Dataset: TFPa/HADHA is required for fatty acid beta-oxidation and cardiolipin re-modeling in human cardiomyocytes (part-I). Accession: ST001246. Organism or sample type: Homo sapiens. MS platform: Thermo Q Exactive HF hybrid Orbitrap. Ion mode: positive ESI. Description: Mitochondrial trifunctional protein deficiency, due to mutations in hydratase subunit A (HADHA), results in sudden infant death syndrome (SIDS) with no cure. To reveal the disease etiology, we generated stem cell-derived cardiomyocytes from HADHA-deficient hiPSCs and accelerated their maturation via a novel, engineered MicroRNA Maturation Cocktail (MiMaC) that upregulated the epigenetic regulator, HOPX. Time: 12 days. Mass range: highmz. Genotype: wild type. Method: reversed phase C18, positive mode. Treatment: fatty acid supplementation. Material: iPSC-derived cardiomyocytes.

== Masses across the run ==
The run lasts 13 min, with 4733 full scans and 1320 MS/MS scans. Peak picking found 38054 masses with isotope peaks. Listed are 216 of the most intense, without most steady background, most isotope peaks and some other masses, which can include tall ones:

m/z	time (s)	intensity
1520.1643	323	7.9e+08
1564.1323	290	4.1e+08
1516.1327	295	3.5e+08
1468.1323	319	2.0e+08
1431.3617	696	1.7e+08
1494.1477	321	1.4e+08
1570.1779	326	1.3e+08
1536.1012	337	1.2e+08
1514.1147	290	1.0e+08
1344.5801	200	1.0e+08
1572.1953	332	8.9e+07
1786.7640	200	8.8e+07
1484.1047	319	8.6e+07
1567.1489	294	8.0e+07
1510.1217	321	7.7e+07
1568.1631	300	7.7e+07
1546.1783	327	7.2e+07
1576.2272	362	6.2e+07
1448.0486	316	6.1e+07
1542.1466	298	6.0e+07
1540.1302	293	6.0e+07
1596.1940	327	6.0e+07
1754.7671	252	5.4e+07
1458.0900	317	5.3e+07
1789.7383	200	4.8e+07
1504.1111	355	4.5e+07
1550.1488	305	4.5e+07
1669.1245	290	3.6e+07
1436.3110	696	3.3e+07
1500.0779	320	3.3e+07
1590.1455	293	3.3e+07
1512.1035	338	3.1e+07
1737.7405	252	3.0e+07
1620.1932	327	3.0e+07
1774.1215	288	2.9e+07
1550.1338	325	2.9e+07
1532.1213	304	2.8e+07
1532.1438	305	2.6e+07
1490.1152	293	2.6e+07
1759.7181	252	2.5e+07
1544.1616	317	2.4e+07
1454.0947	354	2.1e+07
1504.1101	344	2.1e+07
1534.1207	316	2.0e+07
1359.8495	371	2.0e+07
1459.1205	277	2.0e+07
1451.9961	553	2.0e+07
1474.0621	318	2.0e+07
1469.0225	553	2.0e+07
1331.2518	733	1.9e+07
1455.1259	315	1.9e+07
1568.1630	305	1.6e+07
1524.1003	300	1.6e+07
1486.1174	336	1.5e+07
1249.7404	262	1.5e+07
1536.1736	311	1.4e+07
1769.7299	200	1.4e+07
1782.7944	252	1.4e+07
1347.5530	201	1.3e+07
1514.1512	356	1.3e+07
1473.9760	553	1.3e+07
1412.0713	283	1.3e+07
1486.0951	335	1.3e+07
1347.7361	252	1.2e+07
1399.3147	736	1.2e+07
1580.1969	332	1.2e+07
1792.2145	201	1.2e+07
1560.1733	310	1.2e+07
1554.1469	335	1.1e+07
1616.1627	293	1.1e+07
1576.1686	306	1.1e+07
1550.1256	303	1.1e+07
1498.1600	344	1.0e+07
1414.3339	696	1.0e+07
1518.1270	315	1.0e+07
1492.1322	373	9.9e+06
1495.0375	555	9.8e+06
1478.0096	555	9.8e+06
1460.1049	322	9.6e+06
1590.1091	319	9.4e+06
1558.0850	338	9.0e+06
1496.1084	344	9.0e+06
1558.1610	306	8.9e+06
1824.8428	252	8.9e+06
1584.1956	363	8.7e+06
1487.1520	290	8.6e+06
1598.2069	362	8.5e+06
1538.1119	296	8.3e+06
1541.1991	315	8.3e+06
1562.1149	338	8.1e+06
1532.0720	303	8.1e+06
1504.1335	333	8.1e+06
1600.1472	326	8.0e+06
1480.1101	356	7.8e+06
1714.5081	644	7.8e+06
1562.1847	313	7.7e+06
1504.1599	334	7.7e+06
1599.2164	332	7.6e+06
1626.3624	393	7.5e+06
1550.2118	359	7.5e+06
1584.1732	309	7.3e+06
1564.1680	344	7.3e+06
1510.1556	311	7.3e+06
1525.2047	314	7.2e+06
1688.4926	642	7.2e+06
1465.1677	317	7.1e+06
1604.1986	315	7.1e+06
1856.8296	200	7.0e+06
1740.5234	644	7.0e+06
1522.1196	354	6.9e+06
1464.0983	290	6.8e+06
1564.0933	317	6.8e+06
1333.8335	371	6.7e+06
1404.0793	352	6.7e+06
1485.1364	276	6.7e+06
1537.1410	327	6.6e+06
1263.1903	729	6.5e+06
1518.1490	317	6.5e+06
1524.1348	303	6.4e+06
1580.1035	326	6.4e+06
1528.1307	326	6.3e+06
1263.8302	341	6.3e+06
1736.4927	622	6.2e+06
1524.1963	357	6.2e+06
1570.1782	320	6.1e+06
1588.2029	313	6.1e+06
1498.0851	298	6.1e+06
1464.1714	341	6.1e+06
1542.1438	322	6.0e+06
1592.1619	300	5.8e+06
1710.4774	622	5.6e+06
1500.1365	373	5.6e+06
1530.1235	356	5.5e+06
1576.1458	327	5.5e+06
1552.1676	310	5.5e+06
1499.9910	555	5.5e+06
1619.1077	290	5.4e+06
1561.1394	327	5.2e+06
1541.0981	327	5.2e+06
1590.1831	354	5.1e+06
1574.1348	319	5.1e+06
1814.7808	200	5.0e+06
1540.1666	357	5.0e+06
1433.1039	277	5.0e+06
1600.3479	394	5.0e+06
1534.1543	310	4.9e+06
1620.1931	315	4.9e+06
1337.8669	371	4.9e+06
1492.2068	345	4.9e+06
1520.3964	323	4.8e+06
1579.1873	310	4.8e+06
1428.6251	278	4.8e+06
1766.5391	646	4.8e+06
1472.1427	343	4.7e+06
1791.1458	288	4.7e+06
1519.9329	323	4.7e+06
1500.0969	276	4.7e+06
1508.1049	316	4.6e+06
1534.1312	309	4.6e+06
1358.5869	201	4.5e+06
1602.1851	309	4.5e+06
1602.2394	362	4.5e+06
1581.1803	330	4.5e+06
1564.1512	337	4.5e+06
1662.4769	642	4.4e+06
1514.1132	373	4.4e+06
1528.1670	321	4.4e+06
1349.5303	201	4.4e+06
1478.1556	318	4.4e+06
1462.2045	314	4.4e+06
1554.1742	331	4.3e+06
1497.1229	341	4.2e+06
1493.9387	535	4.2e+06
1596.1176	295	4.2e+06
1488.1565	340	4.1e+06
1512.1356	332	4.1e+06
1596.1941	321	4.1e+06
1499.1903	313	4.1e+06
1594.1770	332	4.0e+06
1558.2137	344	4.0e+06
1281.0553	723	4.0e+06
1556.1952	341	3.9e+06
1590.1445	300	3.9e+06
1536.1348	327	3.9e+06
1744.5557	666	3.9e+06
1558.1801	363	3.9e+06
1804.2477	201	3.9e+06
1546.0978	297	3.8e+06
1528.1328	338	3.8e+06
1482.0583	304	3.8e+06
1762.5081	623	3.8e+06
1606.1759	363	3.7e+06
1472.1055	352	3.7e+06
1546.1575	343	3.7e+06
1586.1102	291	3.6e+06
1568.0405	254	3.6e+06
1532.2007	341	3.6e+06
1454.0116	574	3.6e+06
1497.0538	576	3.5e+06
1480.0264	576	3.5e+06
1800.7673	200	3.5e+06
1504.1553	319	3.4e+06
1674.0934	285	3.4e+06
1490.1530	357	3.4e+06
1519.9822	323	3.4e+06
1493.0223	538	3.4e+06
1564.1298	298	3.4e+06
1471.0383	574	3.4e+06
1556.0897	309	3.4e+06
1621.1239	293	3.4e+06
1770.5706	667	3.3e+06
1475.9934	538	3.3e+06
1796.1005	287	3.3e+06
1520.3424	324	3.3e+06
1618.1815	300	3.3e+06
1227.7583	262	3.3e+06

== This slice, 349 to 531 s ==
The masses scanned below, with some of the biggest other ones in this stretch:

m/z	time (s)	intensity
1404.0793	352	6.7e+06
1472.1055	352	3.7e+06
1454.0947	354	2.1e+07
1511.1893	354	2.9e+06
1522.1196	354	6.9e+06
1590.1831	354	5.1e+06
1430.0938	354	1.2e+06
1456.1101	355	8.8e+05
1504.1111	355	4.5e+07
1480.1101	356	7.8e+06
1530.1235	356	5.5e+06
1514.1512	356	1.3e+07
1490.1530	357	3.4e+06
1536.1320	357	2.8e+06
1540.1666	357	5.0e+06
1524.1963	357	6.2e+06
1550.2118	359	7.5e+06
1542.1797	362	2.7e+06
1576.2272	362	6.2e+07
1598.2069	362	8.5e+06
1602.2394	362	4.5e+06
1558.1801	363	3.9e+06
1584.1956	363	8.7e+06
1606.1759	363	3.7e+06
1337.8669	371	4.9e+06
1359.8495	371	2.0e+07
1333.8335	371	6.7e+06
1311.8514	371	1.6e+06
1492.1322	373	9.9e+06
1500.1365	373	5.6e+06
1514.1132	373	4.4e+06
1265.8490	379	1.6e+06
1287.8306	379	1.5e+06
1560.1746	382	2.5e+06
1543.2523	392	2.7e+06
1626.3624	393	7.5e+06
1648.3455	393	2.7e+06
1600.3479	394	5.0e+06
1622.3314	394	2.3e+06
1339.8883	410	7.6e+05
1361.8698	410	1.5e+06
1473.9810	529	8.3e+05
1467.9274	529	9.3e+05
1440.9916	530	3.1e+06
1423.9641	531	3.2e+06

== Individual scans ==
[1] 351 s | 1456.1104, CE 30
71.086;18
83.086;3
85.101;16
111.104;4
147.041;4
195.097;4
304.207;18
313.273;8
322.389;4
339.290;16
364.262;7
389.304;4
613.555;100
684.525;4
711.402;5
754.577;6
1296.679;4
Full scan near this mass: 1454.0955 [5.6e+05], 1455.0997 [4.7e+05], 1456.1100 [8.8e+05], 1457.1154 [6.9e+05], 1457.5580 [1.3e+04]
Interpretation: Low-mass fragments fit 85.101 C6H13+, 71.086 C5H11+.

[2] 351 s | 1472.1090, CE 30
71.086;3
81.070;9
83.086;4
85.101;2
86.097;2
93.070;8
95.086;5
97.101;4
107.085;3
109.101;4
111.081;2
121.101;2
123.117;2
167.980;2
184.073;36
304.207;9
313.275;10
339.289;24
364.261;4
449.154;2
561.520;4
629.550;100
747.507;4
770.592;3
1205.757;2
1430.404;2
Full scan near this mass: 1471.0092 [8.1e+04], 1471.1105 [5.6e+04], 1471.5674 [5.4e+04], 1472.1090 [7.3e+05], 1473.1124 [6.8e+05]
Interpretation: Low-mass fragments fit 93.070 C7H9+, 81.070 C6H9+.

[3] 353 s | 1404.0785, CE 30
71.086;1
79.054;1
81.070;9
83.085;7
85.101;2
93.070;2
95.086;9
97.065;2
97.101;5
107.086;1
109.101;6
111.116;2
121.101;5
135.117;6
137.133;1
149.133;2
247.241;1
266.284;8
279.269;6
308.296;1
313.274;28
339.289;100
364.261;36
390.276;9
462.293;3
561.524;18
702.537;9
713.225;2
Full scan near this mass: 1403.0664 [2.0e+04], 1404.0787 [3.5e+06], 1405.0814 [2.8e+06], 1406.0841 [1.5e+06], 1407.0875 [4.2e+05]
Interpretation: Low-mass fragments fit 135.117 C10H15+, 121.101 C9H13+, 109.101 C8H13+, 97.101 C7H13+, 95.086 C7H11+, 83.085 C6H11+, 81.070 C6H9+.

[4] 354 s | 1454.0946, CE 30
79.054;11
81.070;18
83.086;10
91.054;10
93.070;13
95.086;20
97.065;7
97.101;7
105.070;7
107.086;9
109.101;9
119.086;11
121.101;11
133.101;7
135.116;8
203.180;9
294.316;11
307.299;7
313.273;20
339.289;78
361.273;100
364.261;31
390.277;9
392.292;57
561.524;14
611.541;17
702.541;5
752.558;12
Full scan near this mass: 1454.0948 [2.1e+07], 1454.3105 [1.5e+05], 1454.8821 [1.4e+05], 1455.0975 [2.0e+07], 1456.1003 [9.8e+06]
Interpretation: Low-mass fragments fit 135.116 C10H15+, 133.101 C10H13+, 121.101 C9H13+, 119.086 C9H11+, 109.101 C8H13+, 107.086 C8H11+, 105.070 C8H9+, 97.101 C7H13+, 97.065 C6H9O+, 95.086 C7H11+, 93.070 C7H9+, 91.054 C7H7+, 83.086 C6H11+, 81.070 C6H9+, 79.054 C6H7+.

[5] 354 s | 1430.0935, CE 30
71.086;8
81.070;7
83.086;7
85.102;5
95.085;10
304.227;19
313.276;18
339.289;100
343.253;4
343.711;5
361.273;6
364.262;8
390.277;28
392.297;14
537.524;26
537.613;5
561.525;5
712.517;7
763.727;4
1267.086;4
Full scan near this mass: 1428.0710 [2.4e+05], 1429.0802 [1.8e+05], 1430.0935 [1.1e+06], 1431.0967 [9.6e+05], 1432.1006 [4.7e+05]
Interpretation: Low-mass fragments fit 95.085 C7H11+, 83.086 C6H11+, 81.070 C6H9+, 71.086 C5H11+.

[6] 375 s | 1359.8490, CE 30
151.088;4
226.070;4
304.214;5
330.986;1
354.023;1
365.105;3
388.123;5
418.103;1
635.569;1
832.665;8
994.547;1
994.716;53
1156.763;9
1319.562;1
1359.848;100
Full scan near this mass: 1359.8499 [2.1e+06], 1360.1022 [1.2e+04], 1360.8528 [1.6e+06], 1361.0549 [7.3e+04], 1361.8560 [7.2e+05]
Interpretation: [M+Na]+ of C68H124N2O23; a weak lead is CCCCCCCCC=CCCCCCCCCCCCCCC(=O)NC(COC1OC(CO)C(OC2OC(CO)C(O)C(OC3OC(CO)C(O)C(OC4OC(CO)C(O)C(O)C4O)C3NC(C)=O)C2O)C(O)C1O)C(O)C=CCCCCCCCCCCCCC or something close to it.
Peak assignments: 226.070 C8H13NNaO5+; 388.123 C16H22NO10+; 1359.848 C68H124N2NaO23+ precursor

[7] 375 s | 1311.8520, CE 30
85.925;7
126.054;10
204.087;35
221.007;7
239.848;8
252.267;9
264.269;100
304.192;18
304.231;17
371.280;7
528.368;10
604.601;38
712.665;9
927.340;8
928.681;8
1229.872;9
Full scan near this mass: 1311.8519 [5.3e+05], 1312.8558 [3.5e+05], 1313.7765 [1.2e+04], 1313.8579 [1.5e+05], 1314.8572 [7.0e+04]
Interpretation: Likely formula C66H122N2O23 ([M+H]+, ion C66H123N2O23+).
Peak assignments: 126.054 C6H8NO2+; 204.087 C8H14NO5+; 264.269 C18H34N+; 304.192 C18H26NO3+; 371.280 C21H39O5+

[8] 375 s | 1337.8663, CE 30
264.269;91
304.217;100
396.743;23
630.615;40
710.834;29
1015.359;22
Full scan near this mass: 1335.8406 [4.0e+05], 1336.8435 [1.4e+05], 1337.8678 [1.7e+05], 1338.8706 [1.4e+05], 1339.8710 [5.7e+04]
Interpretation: Comes out with scan 6, and the two masses fit one molecule, C68H124N2O23, as [M+Na]+ there and [M+H]+ here. The ion is then C68H125N2O23+.
Peak assignments: 264.269 C18H34N+; 304.217 C23H28+•

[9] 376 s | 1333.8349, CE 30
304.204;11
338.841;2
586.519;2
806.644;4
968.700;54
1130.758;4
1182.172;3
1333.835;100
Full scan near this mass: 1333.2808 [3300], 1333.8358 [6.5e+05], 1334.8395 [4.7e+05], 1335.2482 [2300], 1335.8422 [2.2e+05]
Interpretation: Appears at about the same time as scan 7, and together they fit one molecule, C66H122N2O23, as [M+H]+ there and [M+Na]+ here. [M+Na]+ of C66H122N2O23; a weak lead is CCCCCCCCCCCCCC=CC(O)C(COC1OC(CO)C(OC2OC(CO)C(O)C(OC3OC(CO)C(O)C(OC4OC(CO)C(O)C(O)C4O)C3NC(C)=O)C2O)C(O)C1O)NC(=O)CCCCCCCCCCCCCCCCCCCCC or something close to it.
Peak assignments: 304.204 C20H27NNa+; 1333.835 C66H122N2NaO23+ precursor

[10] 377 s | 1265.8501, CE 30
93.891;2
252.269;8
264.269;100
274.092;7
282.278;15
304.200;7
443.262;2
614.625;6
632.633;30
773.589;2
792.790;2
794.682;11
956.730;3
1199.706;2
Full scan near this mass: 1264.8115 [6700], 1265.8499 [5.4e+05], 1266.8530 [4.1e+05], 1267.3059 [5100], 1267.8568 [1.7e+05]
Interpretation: [M+H]+ of C65H120N2O21; a weak lead is GM3 d18:1/24:0, CCCCCCCCCCCCCC=CC(O)C(COC1OC(CO)C(OC2OC(CO)C(O)C(OC3(C(=O)O)CC(O)C(NC(C)=O)C(C(O)C(O)CO)O3)C2O)C(O)C1O)NC(=O)CCCCCCCCCCCCCCCCCCCCCCC or something close to it. Likely class: Sphingolipids.
Peak assignments: 252.269 C17H34N+; 264.269 C18H34N+; 274.092 C11H16NO7+; 282.278 C18H36NO+

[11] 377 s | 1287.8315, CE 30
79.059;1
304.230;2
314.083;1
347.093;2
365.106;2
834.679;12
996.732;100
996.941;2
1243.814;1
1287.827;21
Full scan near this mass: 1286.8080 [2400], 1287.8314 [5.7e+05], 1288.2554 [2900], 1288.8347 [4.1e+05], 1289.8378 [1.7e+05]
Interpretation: Elutes with scan 10, and together they fit one molecule, C65H120N2O21, as [M+H]+ there and [M+Na]+ here. The ion is then C65H120N2NaO21+.
Structure candidates for C65H120N2O21 [M+Na]+, most likely first: GM3 d18:1/24:0, CCCCCCCCCCCCCC=CC(O)C(COC1OC(CO)C(OC2OC(CO)C(O)C(OC3(C(=O)O)CC(O)C(NC(C)=O)C(C(O)C(O)CO)O3)C2O)C(O)C1O)NC(=O)CCCCCCCCCCCCCCCCCCCCCCC, p=14%; CCCCCCCCCCCCCCCCCCCCCC=CC(O)C(COC1OC(CO)C(OC2OC(CO)C(O)C(OC3(C(=O)O)CC(O)C(NC(C)=O)C(C(O)C(O)CO)O3)C2O)C(O)C1O)NC(=O)CCCCCCCCCCCCCCC, p=5%; CCCCCCCCCCCCCCCCCCCC=CC(O)C(COC1OC(CO)C(OC2OC(CO)C(O)C(OC3(C(=O)O)CC(O)C(NC(C)=O)C(C(O)C(O)CO)O3)C2O)C(O)C1O)NC(=O)CCCCCCCCCCCCCCCCC, p=4%; GM3 d20:1/22:0, CCCCCCCCCCCCCCCC=CC(O)C(COC1OC(CO)C(OC2OC(CO)C(O)C(OC3(C(=O)O)CC(O)C(NC(C)=O)C(C(O)C(O)CO)O3)C2O)C(O)C1O)NC(=O)CCCCCCCCCCCCCCCCCCCCC, p=3%; something else, p=74%

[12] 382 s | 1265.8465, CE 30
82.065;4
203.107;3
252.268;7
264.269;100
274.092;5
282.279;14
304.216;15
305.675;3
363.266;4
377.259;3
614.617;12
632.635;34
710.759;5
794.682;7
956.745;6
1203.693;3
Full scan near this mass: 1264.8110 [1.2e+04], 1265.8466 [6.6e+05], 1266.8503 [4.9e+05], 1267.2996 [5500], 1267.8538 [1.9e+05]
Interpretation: [M+H]+ of C65H120N2O21; a weak lead is GM3 d18:1/24:0, CCCCCCCCCCCCCC=CC(O)C(COC1OC(CO)C(OC2OC(CO)C(O)C(OC3(C(=O)O)CC(O)C(NC(C)=O)C(C(O)C(O)CO)O3)C2O)C(O)C1O)NC(=O)CCCCCCCCCCCCCCCCCCCCCCC or something close to it.
Peak assignments: 252.268 C17H34N+; 264.269 C18H34N+; 274.092 C11H16NO7+; 282.279 C18H36NO+

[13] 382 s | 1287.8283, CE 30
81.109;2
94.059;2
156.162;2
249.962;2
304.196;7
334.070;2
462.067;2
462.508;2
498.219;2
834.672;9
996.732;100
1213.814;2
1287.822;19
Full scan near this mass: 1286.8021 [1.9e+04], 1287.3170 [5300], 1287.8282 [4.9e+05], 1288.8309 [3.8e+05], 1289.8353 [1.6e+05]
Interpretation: Comes out with scan 10, and the two masses fit one molecule, C65H120N2O21, as [M+H]+ there and [M+Na]+ here. The ion is then C65H120N2NaO21+.
Structure candidates for C65H120N2O21 [M+Na]+, most likely first: GM3 d18:1/24:0, CCCCCCCCCCCCCC=CC(O)C(COC1OC(CO)C(OC2OC(CO)C(O)C(OC3(C(=O)O)CC(O)C(NC(C)=O)C(C(O)C(O)CO)O3)C2O)C(O)C1O)NC(=O)CCCCCCCCCCCCCCCCCCCCCCC, p=14%; CCCCCCCCCCCCCCCCCCCCCC=CC(O)C(COC1OC(CO)C(OC2OC(CO)C(O)C(OC3(C(=O)O)CC(O)C(NC(C)=O)C(C(O)C(O)CO)O3)C2O)C(O)C1O)NC(=O)CCCCCCCCCCCCCCC, p=5%; CCCCCCCCCCCCCCCCCCCC=CC(O)C(COC1OC(CO)C(OC2OC(CO)C(O)C(OC3(C(=O)O)CC(O)C(NC(C)=O)C(C(O)C(O)CO)O3)C2O)C(O)C1O)NC(=O)CCCCCCCCCCCCCCCCC, p=4%; GM3 d20:1/22:0, CCCCCCCCCCCCCCCC=CC(O)C(COC1OC(CO)C(OC2OC(CO)C(O)C(OC3(C(=O)O)CC(O)C(NC(C)=O)C(C(O)C(O)CO)O3)C2O)C(O)C1O)NC(=O)CCCCCCCCCCCCCCCCCCCCC, p=3%; something else, p=74%

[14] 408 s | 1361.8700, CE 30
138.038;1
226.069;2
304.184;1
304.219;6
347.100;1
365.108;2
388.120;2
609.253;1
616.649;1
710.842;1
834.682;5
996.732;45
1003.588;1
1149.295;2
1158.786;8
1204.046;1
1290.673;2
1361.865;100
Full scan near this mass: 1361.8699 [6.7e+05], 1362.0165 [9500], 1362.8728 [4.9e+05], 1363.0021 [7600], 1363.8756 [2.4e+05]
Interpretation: Likely formula C68H126N2O23 ([M+Na]+, ion C68H126N2NaO23+).
Peak assignments: 226.069 C8H13NNaO5+; 304.219 C23H28+•; 1361.865 C68H126N2NaO23+ precursor
Structure candidates for C68H126N2O23 [M+Na]+, most likely first: iGb4Cer d18:1/24:0, CCCCCCCCCCCCCC=CC(O)C(COC1OC(CO)C(OC2OC(CO)C(O)C(OC3OC(CO)C(O)C(OC4OC(CO)C(O)C(O)C4NC(C)=O)C3O)C2O)C(O)C1O)NC(=O)CCCCCCCCCCCCCCCCCCCCCCC, p=5%; Gb4Cer d18:1/24:0, CCCCCCCCCCCCCC=CC(O)C(COC1OC(CO)C(OC2OC(CO)C(OC3OC(CO)C(O)C(OC4OC(CO)C(O)C(O)C4NC(C)=O)C3O)C(O)C2O)C(O)C1O)NC(=O)CCCCCCCCCCCCCCCCCCCCCCC, p=5%; something else, p=90%

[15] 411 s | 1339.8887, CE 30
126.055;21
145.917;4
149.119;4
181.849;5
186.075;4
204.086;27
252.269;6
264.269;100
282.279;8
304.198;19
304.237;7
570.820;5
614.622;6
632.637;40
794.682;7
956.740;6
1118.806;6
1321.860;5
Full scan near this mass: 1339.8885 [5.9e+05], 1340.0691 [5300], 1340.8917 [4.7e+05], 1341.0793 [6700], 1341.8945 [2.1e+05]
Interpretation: Elutes with scan 14, and together they fit one molecule, C68H126N2O23, as [M+Na]+ there and [M+H]+ here. So this ion is probably C68H127N2O23+.
Peak assignments: 126.055 C6H8NO2+; 186.075 C8H12NO4+; 252.269 C17H34N+; 264.269 C18H34N+; 282.279 C18H36NO+; 956.740 C54H102NO12+
Structure candidates for C68H126N2O23 [M+H]+, most likely first: Gb4Cer d18:1/24:0, CCCCCCCCCCCCCC=CC(O)C(COC1OC(CO)C(OC2OC(CO)C(OC3OC(CO)C(O)C(OC4OC(CO)C(O)C(O)C4NC(C)=O)C3O)C(O)C2O)C(O)C1O)NC(=O)CCCCCCCCCCCCCCCCCCCCCCC, p=9%; GA1 d18:1/24:0, CCCCCCCCCCCCCC=CC(O)C(COC1OC(CO)C(OC2OC(CO)C(OC3OC(CO)C(O)C(OC4OC(CO)C(O)C(O)C4O)C3NC(C)=O)C(O)C2O)C(O)C1O)NC(=O)CCCCCCCCCCCCCCCCCCCCCCC, p=3%; something else, p=88%

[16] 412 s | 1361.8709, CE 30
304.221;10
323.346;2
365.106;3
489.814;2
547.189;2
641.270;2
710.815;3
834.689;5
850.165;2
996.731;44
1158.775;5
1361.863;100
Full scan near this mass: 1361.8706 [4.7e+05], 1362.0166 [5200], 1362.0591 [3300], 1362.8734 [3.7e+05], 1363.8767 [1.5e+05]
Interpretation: Best ion formula, uncertain: C68H126N2NaO23+. This ion alone may not settle the call.
Peak assignments: 1158.775 C58H112NO21+; 1361.863 C68H126N2NaO23+ precursor

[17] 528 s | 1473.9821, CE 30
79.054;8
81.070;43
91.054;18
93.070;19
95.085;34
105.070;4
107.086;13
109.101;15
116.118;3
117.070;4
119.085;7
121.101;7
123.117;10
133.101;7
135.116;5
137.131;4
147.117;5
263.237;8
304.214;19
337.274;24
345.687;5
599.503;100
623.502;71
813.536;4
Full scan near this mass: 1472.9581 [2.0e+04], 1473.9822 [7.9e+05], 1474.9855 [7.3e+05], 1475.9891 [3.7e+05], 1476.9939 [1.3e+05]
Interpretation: Ion formula C83H143O17P2+; adduct and structure open.

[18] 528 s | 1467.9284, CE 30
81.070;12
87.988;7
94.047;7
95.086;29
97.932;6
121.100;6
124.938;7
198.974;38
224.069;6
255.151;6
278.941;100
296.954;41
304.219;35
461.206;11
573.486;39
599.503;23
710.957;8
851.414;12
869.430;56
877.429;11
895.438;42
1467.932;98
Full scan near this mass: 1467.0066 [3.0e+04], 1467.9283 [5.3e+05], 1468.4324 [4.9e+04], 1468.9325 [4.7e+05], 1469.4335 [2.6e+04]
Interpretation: Low-mass fragments fit 95.086 C7H11+, 81.070 C6H9+.

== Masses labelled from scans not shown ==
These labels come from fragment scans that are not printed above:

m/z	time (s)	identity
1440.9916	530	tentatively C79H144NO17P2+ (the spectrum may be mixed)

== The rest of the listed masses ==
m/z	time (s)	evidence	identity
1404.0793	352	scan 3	unlabelled
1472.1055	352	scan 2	unlabelled
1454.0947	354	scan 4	unlabelled
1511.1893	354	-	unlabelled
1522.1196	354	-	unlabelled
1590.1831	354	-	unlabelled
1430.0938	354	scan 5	unlabelled
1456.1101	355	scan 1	unlabelled
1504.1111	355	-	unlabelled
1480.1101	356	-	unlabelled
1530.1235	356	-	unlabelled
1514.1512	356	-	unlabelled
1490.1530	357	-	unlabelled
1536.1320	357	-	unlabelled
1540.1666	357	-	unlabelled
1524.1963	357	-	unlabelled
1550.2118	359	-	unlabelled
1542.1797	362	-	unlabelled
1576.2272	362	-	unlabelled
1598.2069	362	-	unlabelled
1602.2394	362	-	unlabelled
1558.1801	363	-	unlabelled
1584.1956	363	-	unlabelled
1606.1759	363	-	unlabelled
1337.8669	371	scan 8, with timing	probably [M+H]+ of the molecule that gives 1359.8495 (C68H124N2O23)
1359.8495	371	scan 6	tentatively CCCCCCCCC=CCCCCCCCCCCCCCC(=O)NC(COC1OC(CO)C(OC2OC(CO)C(O)C(OC3OC(CO)C(O)C(OC4OC(CO)C(O)C(O)C4O)C3NC(C)=O)C2O)C(O)C1O)C(O)C=CCCCCCCCCCCCCC or an isomer, C68H124N2O23 [M+Na]+
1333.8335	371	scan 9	tentatively CCCCCCCCCCCCCC=CC(O)C(COC1OC(CO)C(OC2OC(CO)C(O)C(OC3OC(CO)C(O)C(OC4OC(CO)C(O)C(O)C4O)C3NC(C)=O)C2O)C(O)C1O)NC(=O)CCCCCCCCCCCCCCCCCCCCC or an isomer, C66H122N2O23 [M+Na]+
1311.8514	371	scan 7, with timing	probably [M+H]+ of the molecule that gives 1333.8335 (C66H122N2O23)
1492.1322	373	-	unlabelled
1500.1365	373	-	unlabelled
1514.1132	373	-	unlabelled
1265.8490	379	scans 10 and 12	tentatively GM3 d18:1/24:0 or an isomer, C65H120N2O21 [M+H]+
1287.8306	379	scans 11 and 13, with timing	probably [M+Na]+ of the molecule that gives 1265.8490 (tentatively GM3 d18:1/24:0 or an isomer)
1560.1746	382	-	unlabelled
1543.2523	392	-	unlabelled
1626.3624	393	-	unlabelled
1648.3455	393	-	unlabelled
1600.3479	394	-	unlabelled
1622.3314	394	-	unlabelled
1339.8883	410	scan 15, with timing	probably [M+H]+ of the molecule that gives 1361.8698 (C68H126N2O23)
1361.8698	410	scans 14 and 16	probably C68H126N2O23 [M+Na]+
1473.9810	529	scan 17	probably C83H143O17P2+
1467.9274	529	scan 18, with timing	probably [M+2Na-H]+ of the molecule that gives 1440.9916 (tentatively C79H140O17P2)
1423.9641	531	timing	probably [M+H]+ of the molecule that gives 1440.9916 (tentatively C79H140O17P2)

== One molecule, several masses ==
- At 371 s, 2 masses probably come from one molecule, tentatively CCCCCCCCC=CCCCCCCCCCCCCCC(=O)NC(COC1OC(CO)C(OC2OC(CO)C(O)C(OC3OC(CO)C(O)C(OC4OC(CO)C(O)C(O)C4O)C3NC(C)=O)C2O)C(O)C1O)C(O)C=CCCCCCCCCCCCCC or an isomer (C68H124N2O23): 1359.8495 [M+Na]+ and 1337.8669 [M+H]+.
- At 371 s, 2 masses probably come from one molecule, tentatively CCCCCCCCCCCCCC=CC(O)C(COC1OC(CO)C(OC2OC(CO)C(O)C(OC3OC(CO)C(O)C(OC4OC(CO)C(O)C(O)C4O)C3NC(C)=O)C2O)C(O)C1O)NC(=O)CCCCCCCCCCCCCCCCCCCCC or an isomer (C66H122N2O23): 1333.8335 [M+Na]+ and 1311.8514 [M+H]+.
- At 379 s, 2 masses probably come from one molecule, tentatively GM3 d18:1/24:0 or an isomer (C65H120N2O21): 1265.8490 [M+H]+ and 1287.8306 [M+Na]+.
- At 410 s, 2 masses probably come from one molecule, C68H126N2O23: 1361.8698 [M+Na]+ and 1339.8883 [M+H]+.
- At 530 s, 3 masses probably come from one molecule, C79H140O17P2: 1440.9916 [M+NH4]+, 1423.9641 [M+H]+ and 1467.9274 [M+2Na-H]+.